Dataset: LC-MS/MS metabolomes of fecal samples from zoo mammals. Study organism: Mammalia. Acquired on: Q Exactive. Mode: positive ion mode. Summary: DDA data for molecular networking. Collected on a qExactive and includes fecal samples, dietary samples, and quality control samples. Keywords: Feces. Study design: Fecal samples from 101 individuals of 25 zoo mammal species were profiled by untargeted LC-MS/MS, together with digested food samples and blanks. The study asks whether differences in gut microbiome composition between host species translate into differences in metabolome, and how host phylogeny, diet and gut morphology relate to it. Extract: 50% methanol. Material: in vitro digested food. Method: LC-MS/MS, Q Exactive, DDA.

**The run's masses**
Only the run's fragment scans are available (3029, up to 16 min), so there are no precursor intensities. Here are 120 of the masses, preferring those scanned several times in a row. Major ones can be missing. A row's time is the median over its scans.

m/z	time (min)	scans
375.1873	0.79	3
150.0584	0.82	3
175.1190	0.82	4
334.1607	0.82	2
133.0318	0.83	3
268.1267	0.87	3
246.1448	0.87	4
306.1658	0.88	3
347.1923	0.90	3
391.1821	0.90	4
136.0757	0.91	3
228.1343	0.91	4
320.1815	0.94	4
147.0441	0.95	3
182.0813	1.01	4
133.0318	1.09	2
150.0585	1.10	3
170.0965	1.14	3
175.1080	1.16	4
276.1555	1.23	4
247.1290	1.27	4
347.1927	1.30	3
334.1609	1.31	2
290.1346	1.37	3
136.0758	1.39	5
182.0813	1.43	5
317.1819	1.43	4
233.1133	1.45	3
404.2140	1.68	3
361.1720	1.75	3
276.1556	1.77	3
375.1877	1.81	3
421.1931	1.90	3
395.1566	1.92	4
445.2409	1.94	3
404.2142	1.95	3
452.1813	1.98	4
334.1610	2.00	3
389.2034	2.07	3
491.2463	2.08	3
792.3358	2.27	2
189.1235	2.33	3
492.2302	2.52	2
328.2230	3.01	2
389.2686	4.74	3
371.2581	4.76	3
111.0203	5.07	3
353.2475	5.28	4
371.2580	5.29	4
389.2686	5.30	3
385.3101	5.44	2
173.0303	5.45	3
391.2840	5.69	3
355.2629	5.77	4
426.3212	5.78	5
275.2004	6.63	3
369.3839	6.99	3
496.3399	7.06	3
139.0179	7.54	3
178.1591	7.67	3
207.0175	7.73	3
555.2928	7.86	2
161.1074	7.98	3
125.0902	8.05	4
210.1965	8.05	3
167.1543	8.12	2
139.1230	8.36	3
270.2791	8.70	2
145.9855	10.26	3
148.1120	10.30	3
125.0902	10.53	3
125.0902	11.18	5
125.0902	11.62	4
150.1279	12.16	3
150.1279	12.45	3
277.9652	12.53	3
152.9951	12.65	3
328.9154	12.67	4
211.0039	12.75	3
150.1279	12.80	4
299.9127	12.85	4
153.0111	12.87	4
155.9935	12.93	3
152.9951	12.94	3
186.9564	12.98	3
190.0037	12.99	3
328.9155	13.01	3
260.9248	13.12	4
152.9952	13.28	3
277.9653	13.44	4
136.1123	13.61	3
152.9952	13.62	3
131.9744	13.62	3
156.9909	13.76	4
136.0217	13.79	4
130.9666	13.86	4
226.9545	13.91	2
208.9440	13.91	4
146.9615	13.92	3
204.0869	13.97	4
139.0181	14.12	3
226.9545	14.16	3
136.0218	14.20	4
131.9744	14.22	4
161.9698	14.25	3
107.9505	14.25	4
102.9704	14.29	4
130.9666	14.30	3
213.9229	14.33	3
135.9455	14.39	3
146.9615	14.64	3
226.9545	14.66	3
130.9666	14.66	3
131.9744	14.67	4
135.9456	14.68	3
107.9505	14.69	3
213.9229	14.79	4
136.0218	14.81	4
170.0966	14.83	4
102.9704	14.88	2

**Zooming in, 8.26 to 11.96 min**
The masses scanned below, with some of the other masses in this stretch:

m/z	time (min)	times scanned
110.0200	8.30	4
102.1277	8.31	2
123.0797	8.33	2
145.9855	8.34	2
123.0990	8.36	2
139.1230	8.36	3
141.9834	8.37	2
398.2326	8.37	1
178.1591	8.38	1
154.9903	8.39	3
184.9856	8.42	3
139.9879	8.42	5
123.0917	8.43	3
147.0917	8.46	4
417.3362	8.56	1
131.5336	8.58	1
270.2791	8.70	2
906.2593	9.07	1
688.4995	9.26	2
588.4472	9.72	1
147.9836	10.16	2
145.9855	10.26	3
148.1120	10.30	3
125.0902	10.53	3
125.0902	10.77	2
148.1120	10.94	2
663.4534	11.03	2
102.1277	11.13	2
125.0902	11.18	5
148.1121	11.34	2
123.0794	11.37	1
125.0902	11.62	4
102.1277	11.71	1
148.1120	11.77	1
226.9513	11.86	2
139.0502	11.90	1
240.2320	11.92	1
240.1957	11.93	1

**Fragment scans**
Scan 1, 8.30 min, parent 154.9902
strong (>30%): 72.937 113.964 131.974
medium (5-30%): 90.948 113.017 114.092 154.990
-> Reads as inorganic or metal-containing ion. Estimated probability 0.80.

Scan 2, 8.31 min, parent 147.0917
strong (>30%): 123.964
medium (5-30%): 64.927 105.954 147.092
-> Reads as inorganic or metal-containing ion. Estimated probability 0.80.

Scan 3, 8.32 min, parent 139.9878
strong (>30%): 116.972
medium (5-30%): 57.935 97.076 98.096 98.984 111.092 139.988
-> Probably not a sample metabolite as such: nickel adduct ion, NiC4H6N2+. Estimated probability 0.60.

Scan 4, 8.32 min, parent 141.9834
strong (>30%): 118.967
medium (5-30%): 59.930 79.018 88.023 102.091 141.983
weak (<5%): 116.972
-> Reads as inorganic or metal-containing ion. A better scan would help confirm this. Estimated probability 0.78.

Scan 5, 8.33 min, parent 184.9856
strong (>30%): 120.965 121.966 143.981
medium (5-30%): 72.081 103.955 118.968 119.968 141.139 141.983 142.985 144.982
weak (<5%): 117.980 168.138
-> Reads as inorganic or metal-containing ion. Estimated probability 0.80.

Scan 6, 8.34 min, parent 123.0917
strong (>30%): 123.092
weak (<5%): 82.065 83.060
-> Ion formula C7H11N2+; adduct and structure open. Estimated probability 1.00.
Annotated peaks: m/z 123.092 C7H11N2+ precursor; m/z 83.060 C4H7N2+; m/z 82.065 C5H8N+

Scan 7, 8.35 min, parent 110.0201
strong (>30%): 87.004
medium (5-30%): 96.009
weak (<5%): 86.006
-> Reads as inorganic or metal-containing ion. A better scan would help confirm this. Estimated probability 0.90.

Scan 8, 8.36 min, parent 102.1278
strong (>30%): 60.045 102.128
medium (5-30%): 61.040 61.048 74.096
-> Ion formula C6H16N+; adduct and structure open. Some main peaks are unassigned, so the spectrum may be mixed.

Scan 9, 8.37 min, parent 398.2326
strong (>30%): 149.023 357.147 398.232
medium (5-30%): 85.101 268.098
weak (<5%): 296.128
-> Ion formula C24H32NO4+; adduct and structure open. Estimated probability 1.00. Likely class: Benzene and substituted derivatives.
Annotated peaks: m/z 398.232 C24H32NO4+ precursor; m/z 296.128 C18H18NO3+; m/z 268.098 C16H14NO3+; m/z 149.023 C8H5O3+; m/z 85.101 C6H13+

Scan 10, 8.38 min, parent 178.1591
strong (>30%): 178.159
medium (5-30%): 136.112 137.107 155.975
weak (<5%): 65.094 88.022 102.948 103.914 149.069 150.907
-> Best ion formula, uncertain: C12H20N+.

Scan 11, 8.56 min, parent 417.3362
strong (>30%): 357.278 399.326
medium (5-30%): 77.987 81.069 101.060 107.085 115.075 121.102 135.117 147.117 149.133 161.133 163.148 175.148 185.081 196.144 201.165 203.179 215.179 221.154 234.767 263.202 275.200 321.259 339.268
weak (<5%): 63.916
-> Ion formula C27H45O3+; adduct and structure open. Estimated probability 0.99.
Annotated peaks: m/z 399.326 C27H43O2+; m/z 357.278 C24H37O2+; m/z 339.268 C24H35O+; m/z 275.200 C18H27O2+; m/z 221.154 C14H21O2+; m/z 215.179 C16H23+; m/z 203.179 C15H23+; m/z 201.165 C15H21+; m/z 175.148 C13H19+; m/z 163.148 C12H19+; m/z 161.133 C12H17+; m/z 149.133 C11H17+; m/z 147.117 C11H15+; m/z 135.117 C10H15+; m/z 121.102 C9H13+; m/z 115.075 C6H11O2+; m/z 107.085 C8H11+; m/z 101.060 C5H9O2+; m/z 81.069 C6H9+

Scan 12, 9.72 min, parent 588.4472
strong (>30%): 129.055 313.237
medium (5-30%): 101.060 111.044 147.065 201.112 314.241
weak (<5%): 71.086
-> Likely formula C32H58O8 ([M+NH4]+, ion C32H62NO8+). Estimated probability 0.98.
Annotated peaks: m/z 313.237 C18H33O4+; m/z 201.112 C10H17O4+; m/z 147.065 C6H11O4+; m/z 129.055 C6H9O3+; m/z 111.044 C6H7O2+; m/z 101.060 C5H9O2+; m/z 71.086 C5H11+

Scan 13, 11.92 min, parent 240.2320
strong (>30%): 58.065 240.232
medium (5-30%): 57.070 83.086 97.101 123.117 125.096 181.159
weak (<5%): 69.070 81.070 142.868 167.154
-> Ion formula C15H30NO+; adduct and structure open. Estimated probability 0.99.
Annotated peaks: m/z 240.232 C15H30NO+ precursor; m/z 181.159 C12H21O+; m/z 125.096 C8H13O+; m/z 123.117 C9H15+; m/z 97.101 C7H13+; m/z 83.086 C6H11+; m/z 81.070 C6H9+; m/z 69.070 C5H9+; m/z 58.065 C3H8N+; m/z 57.070 C4H9+

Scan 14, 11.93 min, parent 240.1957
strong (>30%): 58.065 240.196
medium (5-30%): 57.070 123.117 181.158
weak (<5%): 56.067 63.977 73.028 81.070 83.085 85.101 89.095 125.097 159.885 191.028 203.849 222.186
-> Ion formula C14H26NO2+; adduct and structure open. Estimated probability 0.99.
Annotated peaks: m/z 240.196 C14H26NO2+ precursor; m/z 222.186 C14H24NO+; m/z 181.158 C12H21O+; m/z 125.097 C8H13O+; m/z 123.117 C9H15+; m/z 85.101 C6H13+; m/z 83.085 C6H11+; m/z 81.070 C6H9+; m/z 73.028 C3H5O2+; m/z 58.065 C3H8N+; m/z 57.070 C4H9+

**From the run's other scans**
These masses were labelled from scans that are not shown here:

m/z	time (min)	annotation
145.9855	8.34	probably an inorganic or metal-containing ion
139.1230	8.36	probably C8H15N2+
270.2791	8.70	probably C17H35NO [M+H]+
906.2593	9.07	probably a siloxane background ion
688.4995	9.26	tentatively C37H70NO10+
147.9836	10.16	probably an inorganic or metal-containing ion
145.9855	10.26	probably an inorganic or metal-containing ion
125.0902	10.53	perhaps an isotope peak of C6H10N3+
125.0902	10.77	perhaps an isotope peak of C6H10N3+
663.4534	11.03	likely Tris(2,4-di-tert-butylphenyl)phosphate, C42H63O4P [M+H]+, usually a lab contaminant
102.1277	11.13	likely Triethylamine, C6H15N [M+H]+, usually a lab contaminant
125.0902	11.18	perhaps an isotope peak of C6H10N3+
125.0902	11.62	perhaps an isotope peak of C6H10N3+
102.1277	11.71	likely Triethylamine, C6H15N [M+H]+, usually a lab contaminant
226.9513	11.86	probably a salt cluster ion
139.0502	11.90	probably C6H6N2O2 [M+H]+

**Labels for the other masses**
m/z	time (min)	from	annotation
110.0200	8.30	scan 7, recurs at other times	probably an inorganic or metal-containing ion (perhaps background, or a peak's tail)
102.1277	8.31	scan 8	probably C6H16N+ (the spectrum may be mixed)
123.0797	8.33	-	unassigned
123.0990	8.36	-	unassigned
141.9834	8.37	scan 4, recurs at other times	probably an inorganic or metal-containing ion (perhaps background, or a peak's tail)
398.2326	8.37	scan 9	C24H32NO4+
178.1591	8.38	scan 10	tentatively C12H20N+
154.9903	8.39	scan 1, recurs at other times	probably an inorganic or metal-containing ion (perhaps background, or a peak's tail)
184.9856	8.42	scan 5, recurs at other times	probably an inorganic or metal-containing ion (perhaps background, or a peak's tail)
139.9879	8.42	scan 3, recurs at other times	probably a nickel adduct ion (perhaps background, or a peak's tail)
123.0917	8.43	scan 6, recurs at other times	C7H11N2+ (perhaps background, or a peak's tail)
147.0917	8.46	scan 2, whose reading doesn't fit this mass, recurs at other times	unassigned (perhaps background, or a peak's tail)
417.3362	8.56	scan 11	C27H45O3+
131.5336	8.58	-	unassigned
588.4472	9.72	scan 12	probably C32H58O8 [M+NH4]+
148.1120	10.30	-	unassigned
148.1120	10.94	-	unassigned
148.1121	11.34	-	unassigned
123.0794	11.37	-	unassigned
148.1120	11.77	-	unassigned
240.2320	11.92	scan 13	C15H30NO+
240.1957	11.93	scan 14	C14H26NO2+